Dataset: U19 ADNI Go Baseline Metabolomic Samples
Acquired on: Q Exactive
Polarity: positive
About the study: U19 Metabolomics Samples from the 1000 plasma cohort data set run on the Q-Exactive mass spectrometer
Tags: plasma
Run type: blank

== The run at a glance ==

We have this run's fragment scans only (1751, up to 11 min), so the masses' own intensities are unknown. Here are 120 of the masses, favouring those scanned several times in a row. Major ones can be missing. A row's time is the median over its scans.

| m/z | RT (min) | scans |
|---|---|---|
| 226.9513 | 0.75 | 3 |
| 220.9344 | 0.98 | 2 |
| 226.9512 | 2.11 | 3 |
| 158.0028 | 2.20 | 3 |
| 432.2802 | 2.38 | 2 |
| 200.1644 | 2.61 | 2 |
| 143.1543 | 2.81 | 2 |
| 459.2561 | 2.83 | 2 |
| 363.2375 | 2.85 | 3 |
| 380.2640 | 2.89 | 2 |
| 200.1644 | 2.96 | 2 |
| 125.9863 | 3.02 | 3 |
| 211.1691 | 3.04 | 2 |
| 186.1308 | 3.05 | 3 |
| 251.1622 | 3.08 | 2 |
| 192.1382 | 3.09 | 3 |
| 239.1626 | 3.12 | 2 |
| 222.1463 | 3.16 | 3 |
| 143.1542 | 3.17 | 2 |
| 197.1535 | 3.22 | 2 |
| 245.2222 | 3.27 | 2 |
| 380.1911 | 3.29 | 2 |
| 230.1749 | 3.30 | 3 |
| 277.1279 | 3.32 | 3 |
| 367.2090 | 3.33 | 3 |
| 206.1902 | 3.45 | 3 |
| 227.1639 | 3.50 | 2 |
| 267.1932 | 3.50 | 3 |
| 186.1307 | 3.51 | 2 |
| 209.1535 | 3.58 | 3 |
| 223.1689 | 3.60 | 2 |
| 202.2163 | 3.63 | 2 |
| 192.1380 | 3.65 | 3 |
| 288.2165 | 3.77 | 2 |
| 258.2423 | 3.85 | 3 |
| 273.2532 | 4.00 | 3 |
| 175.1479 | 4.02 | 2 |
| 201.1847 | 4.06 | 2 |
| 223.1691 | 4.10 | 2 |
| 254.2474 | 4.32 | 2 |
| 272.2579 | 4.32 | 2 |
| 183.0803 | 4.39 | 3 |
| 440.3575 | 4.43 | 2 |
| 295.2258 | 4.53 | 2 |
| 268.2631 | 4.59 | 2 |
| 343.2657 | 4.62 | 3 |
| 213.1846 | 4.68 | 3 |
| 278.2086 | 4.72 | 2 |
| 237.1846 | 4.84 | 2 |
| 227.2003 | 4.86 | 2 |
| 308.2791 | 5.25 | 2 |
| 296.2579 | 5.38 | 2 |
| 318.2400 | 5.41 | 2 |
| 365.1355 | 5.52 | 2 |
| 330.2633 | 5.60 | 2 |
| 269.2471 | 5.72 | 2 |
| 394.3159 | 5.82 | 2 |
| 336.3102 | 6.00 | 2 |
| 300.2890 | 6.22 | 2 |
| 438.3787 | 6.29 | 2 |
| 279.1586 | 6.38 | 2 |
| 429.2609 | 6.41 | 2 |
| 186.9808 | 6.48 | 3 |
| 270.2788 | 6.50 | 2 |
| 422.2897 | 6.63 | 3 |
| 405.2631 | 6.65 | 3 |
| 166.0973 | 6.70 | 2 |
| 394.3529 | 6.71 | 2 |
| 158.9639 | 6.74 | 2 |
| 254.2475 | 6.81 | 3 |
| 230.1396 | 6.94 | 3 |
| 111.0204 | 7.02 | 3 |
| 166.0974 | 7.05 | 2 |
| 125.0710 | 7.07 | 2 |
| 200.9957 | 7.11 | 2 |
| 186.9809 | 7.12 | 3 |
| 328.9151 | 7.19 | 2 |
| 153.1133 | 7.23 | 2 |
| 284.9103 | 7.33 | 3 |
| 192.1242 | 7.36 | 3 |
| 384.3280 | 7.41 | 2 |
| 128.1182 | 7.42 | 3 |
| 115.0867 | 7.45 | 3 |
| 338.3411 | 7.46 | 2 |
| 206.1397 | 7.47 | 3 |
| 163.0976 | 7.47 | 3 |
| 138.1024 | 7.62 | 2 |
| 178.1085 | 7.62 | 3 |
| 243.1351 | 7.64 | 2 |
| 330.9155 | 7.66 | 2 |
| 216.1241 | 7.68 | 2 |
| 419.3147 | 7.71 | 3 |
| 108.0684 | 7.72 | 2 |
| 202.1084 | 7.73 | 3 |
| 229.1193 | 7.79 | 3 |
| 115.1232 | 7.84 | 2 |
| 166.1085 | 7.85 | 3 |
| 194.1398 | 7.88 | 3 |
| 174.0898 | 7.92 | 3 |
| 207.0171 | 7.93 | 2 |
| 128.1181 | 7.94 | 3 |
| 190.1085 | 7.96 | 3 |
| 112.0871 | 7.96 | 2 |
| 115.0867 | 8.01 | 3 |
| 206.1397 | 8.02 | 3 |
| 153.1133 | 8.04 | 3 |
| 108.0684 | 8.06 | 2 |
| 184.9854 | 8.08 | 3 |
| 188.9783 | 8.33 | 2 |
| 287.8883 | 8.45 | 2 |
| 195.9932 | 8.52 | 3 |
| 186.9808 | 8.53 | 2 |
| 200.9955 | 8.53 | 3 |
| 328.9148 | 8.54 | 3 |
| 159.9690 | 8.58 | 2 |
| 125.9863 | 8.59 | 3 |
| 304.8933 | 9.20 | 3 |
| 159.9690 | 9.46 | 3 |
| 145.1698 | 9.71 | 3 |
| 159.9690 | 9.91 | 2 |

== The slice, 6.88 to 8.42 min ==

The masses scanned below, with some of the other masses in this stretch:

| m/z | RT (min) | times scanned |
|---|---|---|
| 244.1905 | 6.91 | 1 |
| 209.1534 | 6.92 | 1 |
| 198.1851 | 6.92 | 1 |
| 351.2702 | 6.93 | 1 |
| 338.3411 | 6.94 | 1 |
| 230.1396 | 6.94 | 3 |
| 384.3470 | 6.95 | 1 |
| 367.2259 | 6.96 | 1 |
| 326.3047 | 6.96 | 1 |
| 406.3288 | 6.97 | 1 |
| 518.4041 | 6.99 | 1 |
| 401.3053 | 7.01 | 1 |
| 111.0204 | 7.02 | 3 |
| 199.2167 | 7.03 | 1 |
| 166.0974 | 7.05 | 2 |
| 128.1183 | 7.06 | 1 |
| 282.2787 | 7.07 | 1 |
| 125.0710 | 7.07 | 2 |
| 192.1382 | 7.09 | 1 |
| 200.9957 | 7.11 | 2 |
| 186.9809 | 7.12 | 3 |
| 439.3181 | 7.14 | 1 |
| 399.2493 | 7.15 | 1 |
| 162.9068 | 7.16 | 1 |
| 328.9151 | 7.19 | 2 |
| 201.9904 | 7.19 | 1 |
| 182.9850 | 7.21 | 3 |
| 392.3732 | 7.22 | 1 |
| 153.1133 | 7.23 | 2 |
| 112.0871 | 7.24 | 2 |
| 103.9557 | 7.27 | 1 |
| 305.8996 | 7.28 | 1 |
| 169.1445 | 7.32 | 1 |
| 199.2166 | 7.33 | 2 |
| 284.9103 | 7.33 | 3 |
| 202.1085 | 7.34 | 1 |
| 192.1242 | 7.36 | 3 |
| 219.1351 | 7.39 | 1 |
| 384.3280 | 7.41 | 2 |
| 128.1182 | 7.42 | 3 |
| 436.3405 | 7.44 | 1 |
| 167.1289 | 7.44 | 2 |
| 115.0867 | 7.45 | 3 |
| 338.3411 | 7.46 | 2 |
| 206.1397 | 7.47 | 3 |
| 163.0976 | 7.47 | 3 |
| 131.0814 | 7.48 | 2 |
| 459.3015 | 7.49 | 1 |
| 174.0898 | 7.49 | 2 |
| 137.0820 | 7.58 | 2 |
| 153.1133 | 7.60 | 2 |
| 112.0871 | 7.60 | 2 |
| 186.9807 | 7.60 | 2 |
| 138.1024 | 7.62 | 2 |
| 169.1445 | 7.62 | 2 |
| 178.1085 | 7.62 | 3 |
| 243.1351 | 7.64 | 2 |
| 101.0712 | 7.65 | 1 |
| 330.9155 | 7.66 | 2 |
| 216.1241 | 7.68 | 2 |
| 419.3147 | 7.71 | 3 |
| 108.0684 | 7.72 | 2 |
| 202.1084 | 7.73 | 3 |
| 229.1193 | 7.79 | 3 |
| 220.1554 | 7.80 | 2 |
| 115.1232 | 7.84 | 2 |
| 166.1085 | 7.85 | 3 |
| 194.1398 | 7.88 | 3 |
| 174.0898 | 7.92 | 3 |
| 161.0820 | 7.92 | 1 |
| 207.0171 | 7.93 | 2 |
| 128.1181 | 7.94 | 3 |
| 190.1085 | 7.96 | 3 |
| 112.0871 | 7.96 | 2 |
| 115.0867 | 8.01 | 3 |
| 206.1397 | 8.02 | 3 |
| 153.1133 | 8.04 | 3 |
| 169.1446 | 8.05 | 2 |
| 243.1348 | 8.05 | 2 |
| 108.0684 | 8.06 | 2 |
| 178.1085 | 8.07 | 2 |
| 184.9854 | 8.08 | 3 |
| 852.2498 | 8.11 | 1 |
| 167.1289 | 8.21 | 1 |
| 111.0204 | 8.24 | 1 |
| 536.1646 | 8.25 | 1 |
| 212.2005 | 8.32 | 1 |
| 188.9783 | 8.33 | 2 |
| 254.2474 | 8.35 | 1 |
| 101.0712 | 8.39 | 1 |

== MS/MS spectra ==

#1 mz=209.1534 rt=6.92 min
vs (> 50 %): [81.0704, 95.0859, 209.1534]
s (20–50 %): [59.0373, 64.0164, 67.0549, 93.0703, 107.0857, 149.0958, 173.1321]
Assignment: The ion is C13H21O2+.
Fragment ions: m/z 67.0549 C5H7+; m/z 81.0704 C6H9+; m/z 93.0703 C7H9+; m/z 95.0859 C7H11+; m/z 107.0857 C8H11+; m/z 149.0958 C10H13O+ (C3H8O lost); m/z 173.1321 C13H17+ (2 H2O lost); m/z 209.1534 C13H21O2+ precursor

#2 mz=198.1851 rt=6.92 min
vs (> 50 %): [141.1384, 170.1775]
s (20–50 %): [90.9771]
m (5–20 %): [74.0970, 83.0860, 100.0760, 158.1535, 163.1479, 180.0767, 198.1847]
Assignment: Ion formula probably C12H24NO+. Some main peaks are unassigned, so the spectrum may be mixed.

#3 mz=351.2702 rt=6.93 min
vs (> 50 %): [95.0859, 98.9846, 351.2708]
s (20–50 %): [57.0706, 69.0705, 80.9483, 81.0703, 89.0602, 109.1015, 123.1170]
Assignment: By mass alone: 123.1170 C9H15+, 109.1015 C8H13+, 95.0859 C7H11+, 89.0602 C4H9O2+, 81.0703 C6H9+. Possible markers: 89.0602 (polyethylene glycol unit).

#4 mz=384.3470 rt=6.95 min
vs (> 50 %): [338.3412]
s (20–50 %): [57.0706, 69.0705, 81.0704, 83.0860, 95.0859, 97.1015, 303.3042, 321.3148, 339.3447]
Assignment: C23H46NO3+; most likely C23H45NO3 as [M+H]+. No structure assigned.
Fragment ions: m/z 57.0706 C4H9+; m/z 69.0705 C5H9+; m/z 81.0704 C6H9+; m/z 83.0860 C6H11+; m/z 95.0859 C7H11+; m/z 97.1015 C7H13+

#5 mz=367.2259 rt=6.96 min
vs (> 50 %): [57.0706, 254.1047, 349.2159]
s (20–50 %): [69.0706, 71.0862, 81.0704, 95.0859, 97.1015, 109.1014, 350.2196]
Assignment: Ion formula probably C24H31O3+.
Fragment ions: m/z 57.0706 C4H9+; m/z 69.0706 C5H9+; m/z 71.0862 C5H11+; m/z 81.0704 C6H9+; m/z 95.0859 C7H11+; m/z 97.1015 C7H13+; m/z 109.1014 C8H13+; m/z 349.2159 C24H29O2+ (H2O lost)

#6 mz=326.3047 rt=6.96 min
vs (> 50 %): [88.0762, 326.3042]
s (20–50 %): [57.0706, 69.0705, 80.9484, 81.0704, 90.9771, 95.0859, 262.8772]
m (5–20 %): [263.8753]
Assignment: C20H40NO2+; most likely C20H39NO2 as [M+H]+. No structure assigned.
Fragment ions: m/z 57.0706 C4H9+; m/z 69.0705 C5H9+; m/z 81.0704 C6H9+; m/z 88.0762 C4H10NO+; m/z 95.0859 C7H11+; m/z 326.3042 C20H40NO2+ precursor

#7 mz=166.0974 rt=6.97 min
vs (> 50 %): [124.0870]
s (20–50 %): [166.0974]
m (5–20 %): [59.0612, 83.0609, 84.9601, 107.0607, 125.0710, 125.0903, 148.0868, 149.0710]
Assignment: C8H12N3O+; most likely C8H11N3O as [M+H]+. No structure assigned.
Fragment ions: m/z 59.0612 C2H7N2+; m/z 83.0609 C4H7N2+ (C4H5NO lost); m/z 107.0607 C6H7N2+ (C2H5NO lost); m/z 124.0870 C6H10N3+ (C2H2O lost); m/z 125.0710 C6H9N2O+ (C2H3N lost); m/z 148.0868 C8H10N3+ (H2O lost); m/z 149.0710 C8H9N2O+ (NH3 lost); m/z 166.0974 C8H12N3O+ precursor
Candidates for C8H11N3O [M+H]+, with the chance of each: N-(2,5-dimethylpyrimidin-4-yl)acetamide, CC(=O)Nc1nc(C)ncc1C (in silico) (9%); CC(=O)Nc1cnc(C)nc1C (in silico) (4%); CC(=O)Nc1nc(C)cnc1C (in silico) (4%); none of these (83%)

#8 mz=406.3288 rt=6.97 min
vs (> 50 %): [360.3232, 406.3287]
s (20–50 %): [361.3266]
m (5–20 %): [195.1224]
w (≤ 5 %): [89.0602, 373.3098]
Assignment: Appears at about the same time as scan 4, and the two masses fit one molecule, C23H45NO3, as [M+H]+ there and [M+Na]+ here. That would make the ion C23H45NNaO3+.

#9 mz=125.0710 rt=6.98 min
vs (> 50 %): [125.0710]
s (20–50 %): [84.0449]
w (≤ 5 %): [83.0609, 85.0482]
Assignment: The ion is C6H9N2O+.
Fragment ions: m/z 83.0609 C4H7N2+ (C2H2O lost); m/z 84.0449 C4H6NO+ (C2H3N lost); m/z 125.0710 C6H9N2O+ precursor

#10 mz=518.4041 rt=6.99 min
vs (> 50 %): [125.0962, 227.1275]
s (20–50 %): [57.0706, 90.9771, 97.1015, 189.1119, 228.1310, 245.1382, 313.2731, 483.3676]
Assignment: Ion formula probably C28H56NO7+.
Fragment ions: m/z 57.0706 C4H9+; m/z 97.1015 C7H13+; m/z 125.0962 C8H13O+; m/z 189.1119 C9H17O4+; m/z 227.1275 C12H19O4+; m/z 245.1382 C12H21O5+; m/z 483.3676 C28H51O6+ (H2O + NH3 lost)

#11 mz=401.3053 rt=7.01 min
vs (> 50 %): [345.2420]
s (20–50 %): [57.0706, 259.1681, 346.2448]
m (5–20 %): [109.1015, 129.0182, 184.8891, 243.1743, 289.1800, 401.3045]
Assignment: By mass alone: 109.1015 C8H13+.

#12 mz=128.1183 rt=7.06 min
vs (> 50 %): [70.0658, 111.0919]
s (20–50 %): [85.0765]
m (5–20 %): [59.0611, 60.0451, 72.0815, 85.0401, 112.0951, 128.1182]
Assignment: The ion is C6H14N3+.
Fragment ions: m/z 59.0611 C2H7N2+ (C4H7N lost); m/z 70.0658 C4H8N+ (C2H6N2 lost); m/z 72.0815 C4H10N+ (C2H4N2 lost); m/z 85.0765 C4H9N2+ (C2H5N lost); m/z 111.0919 C6H11N2+ (NH3 lost); m/z 128.1182 C6H14N3+ precursor
Candidates for C6H13N3 [M+H]+, with the chance of each: 2-(2-methyl-4,5-dihydroimidazol-1-yl)ethanamine, CC1=NCCN1CCN (10%); none of these (90%)

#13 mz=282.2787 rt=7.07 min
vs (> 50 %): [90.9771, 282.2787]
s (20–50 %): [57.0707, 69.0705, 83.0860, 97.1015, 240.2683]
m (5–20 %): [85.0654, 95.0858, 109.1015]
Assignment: The ion is C18H36NO+.
Fragment ions: m/z 57.0707 C4H9+; m/z 69.0705 C5H9+; m/z 83.0860 C6H11+; m/z 85.0654 C5H9O+; m/z 95.0858 C7H11+; m/z 97.1015 C7H13+; m/z 109.1015 C8H13+; m/z 240.2683 C16H34N+ (C2H2O lost); m/z 282.2787 C18H36NO+ precursor
Candidates, with the chance of each: CCCCCCC=CCCCCCCCCNC(C)=O as [M+H]+ (in silico) (8%); N-[(2S,3R)-3-hydroxyhexadecan-2-yl]acetamide, CCCCCCCCCCCCCC(O)C(C)NC(C)=O as [M+H-H2O]+ (4%); none of these (88%)

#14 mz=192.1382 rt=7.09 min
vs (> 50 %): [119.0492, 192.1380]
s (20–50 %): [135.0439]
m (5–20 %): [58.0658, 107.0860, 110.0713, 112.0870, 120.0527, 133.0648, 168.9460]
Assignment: Likely DEET, CCN(CC)C(=O)c1cccc(C)c1 (C12H17NO, [M+H]+).
Fragment ions: m/z 58.0658 C3H8N+; m/z 107.0860 C8H11+ (C4H7NO lost); m/z 119.0492 C8H7O+ (C4H11N lost); m/z 133.0648 C9H9O+ (C3H9N lost); m/z 192.1380 C12H18NO+ precursor
Candidates for C12H17NO [M+H]+, with the chance of each: DEET, CCN(CC)C(=O)c1cccc(C)c1 (82%); N,N-diethyl-4-methylbenzamide, CCN(CC)C(=O)c1ccc(C)cc1 (4%); none of these (14%)

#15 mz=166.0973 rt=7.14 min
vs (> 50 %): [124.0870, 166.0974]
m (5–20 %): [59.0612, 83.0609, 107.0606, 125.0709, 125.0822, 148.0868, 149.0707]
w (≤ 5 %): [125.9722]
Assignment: C8H12N3O+; most likely C8H11N3O as [M+H]+. No structure assigned.
Fragment ions: m/z 59.0612 C2H7N2+; m/z 83.0609 C4H7N2+ (C4H5NO lost); m/z 107.0606 C6H7N2+ (C2H5NO lost); m/z 124.0870 C6H10N3+ (C2H2O lost); m/z 125.0709 C6H9N2O+ (C2H3N lost); m/z 148.0868 C8H10N3+ (H2O lost); m/z 149.0707 C8H9N2O+ (NH3 lost); m/z 166.0974 C8H12N3O+ precursor
Candidates for C8H11N3O [M+H]+, with the chance of each: N-(2,5-dimethylpyrimidin-4-yl)acetamide, CC(=O)Nc1nc(C)ncc1C (in silico) (9%); CC(=O)Nc1cnc(C)nc1C (in silico) (4%); CC(=O)Nc1nc(C)cnc1C (in silico) (4%); none of these (83%)

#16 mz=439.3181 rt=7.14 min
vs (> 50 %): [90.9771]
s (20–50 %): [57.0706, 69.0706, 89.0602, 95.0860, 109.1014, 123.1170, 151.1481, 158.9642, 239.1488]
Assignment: By mass alone: 151.1481 C11H19+, 123.1170 C9H15+, 109.1014 C8H13+, 95.0860 C7H11+, 89.0602 C4H9O2+. Possible markers: 89.0602 (polyethylene glycol unit).

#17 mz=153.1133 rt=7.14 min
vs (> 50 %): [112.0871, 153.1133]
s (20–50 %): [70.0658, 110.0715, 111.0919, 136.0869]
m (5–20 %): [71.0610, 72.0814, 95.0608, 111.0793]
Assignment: The ion is C7H13N4+.
Fragment ions: m/z 70.0658 C4H8N+ (C3H5N3 lost); m/z 71.0610 C3H7N2+ (C4H6N2 lost); m/z 72.0814 C4H10N+ (C3H3N3 lost); m/z 95.0608 C5H7N2+ (C2H6N2 lost); m/z 110.0715 C5H8N3+ (C2H5N lost); m/z 111.0919 C6H11N2+ (CH2N2 lost); m/z 112.0871 C5H10N3+ (C2H3N lost); m/z 136.0869 C7H10N3+ (NH3 lost); m/z 153.1133 C7H13N4+ precursor

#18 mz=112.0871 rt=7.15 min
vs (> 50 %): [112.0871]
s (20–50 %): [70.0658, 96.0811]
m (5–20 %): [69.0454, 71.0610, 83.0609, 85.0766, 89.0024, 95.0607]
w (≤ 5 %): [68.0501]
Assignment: The ion is C5H10N3+.
Fragment ions: m/z 68.0501 C4H6N+ (CH4N2 lost); m/z 69.0454 C3H5N2+ (C2H5N lost); m/z 70.0658 C4H8N+ (CH2N2 lost); m/z 71.0610 C3H7N2+ (C2H3N lost); m/z 83.0609 C4H7N2+ (CH3N lost); m/z 85.0766 C4H9N2+ (HCN lost); m/z 95.0607 C5H7N2+ (NH3 lost); m/z 112.0871 C5H10N3+ precursor

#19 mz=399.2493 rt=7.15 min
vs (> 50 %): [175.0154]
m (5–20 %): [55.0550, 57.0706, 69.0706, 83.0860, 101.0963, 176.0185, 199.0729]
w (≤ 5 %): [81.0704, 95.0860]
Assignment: Ion formula probably C23H36NaO4+. Another ion of the same compound would help confirm this.
Fragment ions: m/z 55.0550 C4H7+; m/z 57.0706 C4H9+; m/z 69.0706 C5H9+; m/z 81.0704 C6H9+; m/z 83.0860 C6H11+; m/z 95.0860 C7H11+; m/z 101.0963 C6H13O+; m/z 199.0729 C11H12NaO2+

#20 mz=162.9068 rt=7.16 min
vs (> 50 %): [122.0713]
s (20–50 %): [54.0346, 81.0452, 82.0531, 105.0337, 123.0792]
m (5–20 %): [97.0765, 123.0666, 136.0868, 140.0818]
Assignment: No confident match or formula.

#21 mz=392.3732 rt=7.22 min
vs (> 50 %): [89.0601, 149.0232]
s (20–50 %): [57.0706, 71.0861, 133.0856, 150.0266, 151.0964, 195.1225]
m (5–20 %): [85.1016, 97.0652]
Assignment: C22H50NO4+; most likely C22H46O4 as [M+NH4]+. No structure assigned.
Fragment ions: m/z 57.0706 C4H9+; m/z 71.0861 C5H11+; m/z 85.1016 C6H13+; m/z 97.0652 C6H9O+; m/z 151.0964 C6H15O4+
Candidates for C22H46O4 [M+NH4]+, with the chance of each: 2-[2-(2-hexadecoxyethoxy)ethoxy]ethanol, CCCCCCCCCCCCCCCCOCCOCCOCCO (31%); 2-[2-[2-(2-hexyldecoxy)ethoxy]ethoxy]ethanol, CCCCCCCCC(CCCCCC)COCCOCCOCCO (4%); CC(C)CCCCCCCCCCCCCOCCOCCOCCO (in silico) (3%); none of these (62%)

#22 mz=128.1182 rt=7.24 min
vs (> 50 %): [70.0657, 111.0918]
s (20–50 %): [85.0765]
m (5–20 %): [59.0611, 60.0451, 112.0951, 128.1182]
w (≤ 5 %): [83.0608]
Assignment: The ion is C6H14N3+.
Fragment ions: m/z 59.0611 C2H7N2+ (C4H7N lost); m/z 70.0657 C4H8N+ (C2H6N2 lost); m/z 83.0608 C4H7N2+ (C2H7N lost); m/z 85.0765 C4H9N2+ (C2H5N lost); m/z 111.0918 C6H11N2+ (NH3 lost); m/z 128.1182 C6H14N3+ precursor
Candidates for C6H13N3 [M+H]+, with the chance of each: 2-(2-methyl-4,5-dihydroimidazol-1-yl)ethanamine, CC1=NCCN1CCN (10%); none of these (90%)

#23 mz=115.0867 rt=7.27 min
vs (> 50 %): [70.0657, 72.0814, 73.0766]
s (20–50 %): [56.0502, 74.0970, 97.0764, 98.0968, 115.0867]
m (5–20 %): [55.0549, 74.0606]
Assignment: C5H11N2O+; most likely C5H10N2O as [M+H]+. No structure assigned.
Fragment ions: m/z 55.0549 C4H7+ (CH4N2O lost); m/z 56.0502 C3H6N+ (C2H5NO lost); m/z 70.0657 C4H8N+ (CH3NO lost); m/z 72.0814 C4H10N+ (HNCO lost); m/z 73.0766 C3H9N2+ (C2H2O lost); m/z 74.0606 C3H8NO+ (C2H3N lost); m/z 97.0764 C5H9N2+ (H2O lost); m/z 115.0867 C5H11N2O+ precursor

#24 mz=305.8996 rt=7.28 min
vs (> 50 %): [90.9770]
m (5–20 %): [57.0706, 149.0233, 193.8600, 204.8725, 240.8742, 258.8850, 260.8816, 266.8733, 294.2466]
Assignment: Likely inorganic or metal-containing ion.

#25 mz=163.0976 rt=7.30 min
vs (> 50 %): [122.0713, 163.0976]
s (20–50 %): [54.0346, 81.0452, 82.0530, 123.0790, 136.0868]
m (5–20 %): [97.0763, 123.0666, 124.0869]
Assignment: The ion is C8H11N4+.
Fragment ions: m/z 54.0346 C3H4N+; m/z 81.0452 C4H5N2+ (C4H6N2 lost); m/z 97.0763 C5H9N2+ (C3H2N2 lost); m/z 122.0713 C6H8N3+ (C2H3N lost); m/z 123.0666 C5H7N4+ (C3H4 lost); m/z 123.0790 C6H9N3+•; m/z 124.0869 C6H10N3+ (C2HN lost); m/z 136.0868 C7H10N3+ (HCN lost); m/z 163.0976 C8H11N4+ precursor

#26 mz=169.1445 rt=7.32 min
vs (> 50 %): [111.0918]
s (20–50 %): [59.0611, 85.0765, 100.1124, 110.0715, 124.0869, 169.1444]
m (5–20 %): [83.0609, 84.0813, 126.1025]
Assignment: The ion is C8H17N4+.
Fragment ions: m/z 59.0611 C2H7N2+; m/z 83.0609 C4H7N2+ (C4H10N2 lost); m/z 84.0813 C5H10N+ (C3H7N3 lost); m/z 85.0765 C4H9N2+ (C4H8N2 lost); m/z 100.1124 C6H14N+ (C2H3N3 lost); m/z 110.0715 C5H8N3+ (C3H9N lost); m/z 111.0918 C6H11N2+ (C2H6N2 lost); m/z 124.0869 C6H10N3+ (C2H7N lost); m/z 126.1025 C6H12N3+ (C2H5N lost); m/z 169.1444 C8H17N4+ precursor

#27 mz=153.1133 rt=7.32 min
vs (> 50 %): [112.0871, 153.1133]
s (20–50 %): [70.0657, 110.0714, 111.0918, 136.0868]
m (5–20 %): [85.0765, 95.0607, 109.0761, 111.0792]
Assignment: The ion is C7H13N4+.
Fragment ions: m/z 70.0657 C4H8N+ (C3H5N3 lost); m/z 85.0765 C4H9N2+ (C3H4N2 lost); m/z 95.0607 C5H7N2+ (C2H6N2 lost); m/z 109.0761 C6H9N2+ (CH4N2 lost); m/z 110.0714 C5H8N3+ (C2H5N lost); m/z 111.0918 C6H11N2+ (CH2N2 lost); m/z 112.0871 C5H10N3+ (C2H3N lost); m/z 136.0868 C7H10N3+ (NH3 lost); m/z 153.1133 C7H13N4+ precursor

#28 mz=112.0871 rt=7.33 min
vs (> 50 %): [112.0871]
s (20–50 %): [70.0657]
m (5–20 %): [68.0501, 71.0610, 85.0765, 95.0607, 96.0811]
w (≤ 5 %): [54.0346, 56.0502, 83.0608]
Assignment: The ion is C5H10N3+.
Fragment ions: m/z 54.0346 C3H4N+ (C2H6N2 lost); m/z 56.0502 C3H6N+ (C2H4N2 lost); m/z 68.0501 C4H6N+ (CH4N2 lost); m/z 70.0657 C4H8N+ (CH2N2 lost); m/z 71.0610 C3H7N2+ (C2H3N lost); m/z 83.0608 C4H7N2+ (CH3N lost); m/z 85.0765 C4H9N2+ (HCN lost); m/z 95.0607 C5H7N2+ (NH3 lost); m/z 112.0871 C5H10N3+ precursor

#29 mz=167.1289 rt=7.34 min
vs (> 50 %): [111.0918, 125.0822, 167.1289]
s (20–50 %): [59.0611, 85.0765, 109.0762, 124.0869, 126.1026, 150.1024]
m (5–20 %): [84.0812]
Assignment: The ion is C8H15N4+.
Fragment ions: m/z 59.0611 C2H7N2+; m/z 84.0812 C5H10N+ (C3H5N3 lost); m/z 85.0765 C4H9N2+ (C4H6N2 lost); m/z 109.0762 C6H9N2+ (C2H6N2 lost); m/z 111.0918 C6H11N2+ (C2H4N2 lost); m/z 124.0869 C6H10N3+ (C2H5N lost); m/z 125.0822 C5H9N4+ (C3H6 lost); m/z 126.1026 C6H12N3+ (C2H3N lost); m/z 150.1024 C8H12N3+ (NH3 lost); m/z 167.1289 C8H15N4+ precursor

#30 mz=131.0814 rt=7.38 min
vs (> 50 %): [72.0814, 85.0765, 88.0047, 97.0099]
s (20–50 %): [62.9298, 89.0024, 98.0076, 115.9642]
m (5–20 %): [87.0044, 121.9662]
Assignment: C5H11N2O2+; most likely C5H10N2O2 as [M+H]+. No structure assigned. Some main peaks are unassigned, so the spectrum may be mixed.

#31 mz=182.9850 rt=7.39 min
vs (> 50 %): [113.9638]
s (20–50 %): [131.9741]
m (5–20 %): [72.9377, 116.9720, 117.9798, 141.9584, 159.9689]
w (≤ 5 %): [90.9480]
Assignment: Likely inorganic or metal-containing ion.

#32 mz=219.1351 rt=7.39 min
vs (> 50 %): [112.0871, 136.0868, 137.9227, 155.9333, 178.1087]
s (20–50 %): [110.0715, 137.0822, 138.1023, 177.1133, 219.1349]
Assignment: The ion is C10H15N6+. This scan alone may not settle the call.
Fragment ions: m/z 110.0715 C5H8N3+; m/z 112.0871 C5H10N3+; m/z 136.0868 C7H10N3+ (C3H5N3 lost); m/z 137.0822 C6H9N4+ (C4H6N2 lost); m/z 138.1023 C7H12N3+ (C3H3N3 lost); m/z 178.1087 C8H12N5+ (C2H3N lost); m/z 219.1349 C10H15N6+ precursor

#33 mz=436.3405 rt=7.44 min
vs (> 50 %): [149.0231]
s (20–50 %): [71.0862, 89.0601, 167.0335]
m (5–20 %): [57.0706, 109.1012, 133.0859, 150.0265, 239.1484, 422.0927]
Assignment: By mass alone: 133.0859 C6H13O3+, 109.1012 C8H13+, 89.0601 C4H9O2+. Possible markers: 133.0859 (polyethylene glycol unit), 89.0601 (polyethylene glycol unit).

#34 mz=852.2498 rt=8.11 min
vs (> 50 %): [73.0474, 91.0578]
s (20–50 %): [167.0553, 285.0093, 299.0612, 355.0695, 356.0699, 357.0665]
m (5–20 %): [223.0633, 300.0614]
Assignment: Likely siloxane background ion.

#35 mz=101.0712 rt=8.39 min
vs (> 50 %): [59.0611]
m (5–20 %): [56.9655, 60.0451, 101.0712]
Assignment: C4H9N2O+; most likely C4H8N2O as [M+H]+. No structure assigned.
Fragment ions: m/z 59.0611 C2H7N2+ (C2H2O lost); m/z 60.0451 C2H6NO+ (C2H3N lost); m/z 101.0712 C4H9N2O+ precursor
Candidates for C4H8N2O [M+H]+, with the chance of each: N-(1-aminoethenyl)acetamide, C=C(N)NC(C)=O (19%); N-(methyliminomethyl)acetamide, CN=CNC(C)=O (7%); none of these (74%)

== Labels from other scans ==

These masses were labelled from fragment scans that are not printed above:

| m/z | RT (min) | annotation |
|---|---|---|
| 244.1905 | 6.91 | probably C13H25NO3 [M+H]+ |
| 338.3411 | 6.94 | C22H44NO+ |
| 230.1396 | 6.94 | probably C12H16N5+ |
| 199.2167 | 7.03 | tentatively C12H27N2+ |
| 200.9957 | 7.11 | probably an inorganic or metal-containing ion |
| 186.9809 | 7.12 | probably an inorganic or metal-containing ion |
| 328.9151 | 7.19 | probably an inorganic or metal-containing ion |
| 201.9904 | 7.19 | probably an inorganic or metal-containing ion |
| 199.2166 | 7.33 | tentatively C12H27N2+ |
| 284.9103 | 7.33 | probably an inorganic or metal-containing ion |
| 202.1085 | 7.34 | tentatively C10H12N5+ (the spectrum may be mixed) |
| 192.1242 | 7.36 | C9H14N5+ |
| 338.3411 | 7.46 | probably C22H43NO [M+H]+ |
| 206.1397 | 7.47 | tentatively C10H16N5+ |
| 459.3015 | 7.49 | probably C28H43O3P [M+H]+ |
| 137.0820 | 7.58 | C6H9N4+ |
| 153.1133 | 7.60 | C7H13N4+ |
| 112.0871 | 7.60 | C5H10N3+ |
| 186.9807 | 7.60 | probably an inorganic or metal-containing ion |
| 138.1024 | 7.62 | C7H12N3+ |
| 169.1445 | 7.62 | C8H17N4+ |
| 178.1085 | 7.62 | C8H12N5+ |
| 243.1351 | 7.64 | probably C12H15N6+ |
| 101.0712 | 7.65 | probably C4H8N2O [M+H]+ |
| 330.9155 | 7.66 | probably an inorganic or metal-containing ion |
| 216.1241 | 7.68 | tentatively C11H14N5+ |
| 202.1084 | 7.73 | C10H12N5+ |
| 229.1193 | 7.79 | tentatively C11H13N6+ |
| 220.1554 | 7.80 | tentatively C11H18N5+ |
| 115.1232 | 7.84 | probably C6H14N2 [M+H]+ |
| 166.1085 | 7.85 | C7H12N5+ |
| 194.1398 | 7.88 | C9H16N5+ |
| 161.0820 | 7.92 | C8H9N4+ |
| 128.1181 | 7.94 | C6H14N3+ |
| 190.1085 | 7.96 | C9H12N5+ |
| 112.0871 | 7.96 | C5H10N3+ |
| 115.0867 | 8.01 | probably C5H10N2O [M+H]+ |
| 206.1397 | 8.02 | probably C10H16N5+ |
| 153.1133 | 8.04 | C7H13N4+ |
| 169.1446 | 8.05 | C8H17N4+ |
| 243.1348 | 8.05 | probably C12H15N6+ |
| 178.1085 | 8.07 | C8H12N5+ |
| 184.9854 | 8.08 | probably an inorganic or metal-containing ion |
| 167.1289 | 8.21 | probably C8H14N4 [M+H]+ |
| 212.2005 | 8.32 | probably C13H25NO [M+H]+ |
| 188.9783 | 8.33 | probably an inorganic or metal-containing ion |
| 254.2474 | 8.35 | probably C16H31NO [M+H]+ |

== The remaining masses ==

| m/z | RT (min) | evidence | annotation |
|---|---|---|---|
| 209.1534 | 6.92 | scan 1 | C13H21O2+ |
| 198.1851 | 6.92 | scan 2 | tentatively C12H24NO+ (the spectrum may be mixed) |
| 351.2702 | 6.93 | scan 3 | not assigned |
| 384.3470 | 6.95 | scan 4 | probably C23H45NO3 [M+H]+ |
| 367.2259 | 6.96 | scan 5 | tentatively C24H31O3+ |
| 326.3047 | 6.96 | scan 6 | probably C20H39NO2 [M+H]+ |
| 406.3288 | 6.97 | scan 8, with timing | probably [M+Na]+ of the molecule that gives 384.3470 (C23H45NO3) |
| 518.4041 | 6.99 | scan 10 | tentatively C28H56NO7+ |
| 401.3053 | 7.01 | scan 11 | not assigned |
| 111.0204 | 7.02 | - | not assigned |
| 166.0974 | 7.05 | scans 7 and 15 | probably C8H11N3O [M+H]+ |
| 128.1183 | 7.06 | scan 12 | C6H14N3+ |
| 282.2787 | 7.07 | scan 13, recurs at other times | C18H36NO+ (perhaps background, or a peak's tail) |
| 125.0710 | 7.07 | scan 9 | C6H9N2O+ |
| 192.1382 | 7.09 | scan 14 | likely DEET, C12H17NO [M+H]+ |
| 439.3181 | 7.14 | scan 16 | not assigned |
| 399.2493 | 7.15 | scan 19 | tentatively C23H36NaO4+ |
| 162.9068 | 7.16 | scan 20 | not assigned |
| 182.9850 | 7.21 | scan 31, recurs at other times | probably an inorganic or metal-containing ion (perhaps background, or a peak's tail) |
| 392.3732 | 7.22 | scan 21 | probably C22H46O4 [M+NH4]+ |
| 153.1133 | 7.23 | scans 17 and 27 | C7H13N4+ |
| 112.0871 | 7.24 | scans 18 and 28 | C5H10N3+ |
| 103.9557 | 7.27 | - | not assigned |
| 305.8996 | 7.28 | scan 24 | probably an inorganic or metal-containing ion |
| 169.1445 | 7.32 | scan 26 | C8H17N4+ |
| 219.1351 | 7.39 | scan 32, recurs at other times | probably C10H15N6+ (perhaps background, or a peak's tail) |
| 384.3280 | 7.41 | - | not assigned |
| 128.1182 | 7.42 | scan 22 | C6H14N3+ |
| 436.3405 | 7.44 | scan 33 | not assigned |
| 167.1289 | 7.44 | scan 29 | C8H15N4+ |
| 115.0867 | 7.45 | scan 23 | probably C5H10N2O [M+H]+ |
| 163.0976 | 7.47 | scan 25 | C8H11N4+ |
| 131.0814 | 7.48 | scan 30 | probably C5H10N2O2 [M+H]+ (the spectrum may be mixed) |
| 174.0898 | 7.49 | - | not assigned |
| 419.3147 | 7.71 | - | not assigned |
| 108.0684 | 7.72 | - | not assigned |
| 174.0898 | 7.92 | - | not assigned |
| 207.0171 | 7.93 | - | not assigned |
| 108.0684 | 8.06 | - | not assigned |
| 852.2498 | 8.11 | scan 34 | probably a siloxane background ion |
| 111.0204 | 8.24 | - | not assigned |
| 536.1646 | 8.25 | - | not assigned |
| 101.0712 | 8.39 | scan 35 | probably C4H8N2O [M+H]+ |

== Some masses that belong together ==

- At 6.95 min, 2 masses probably come from one molecule, C23H45NO3: 384.3470 [M+H]+ and 406.3288 [M+Na]+.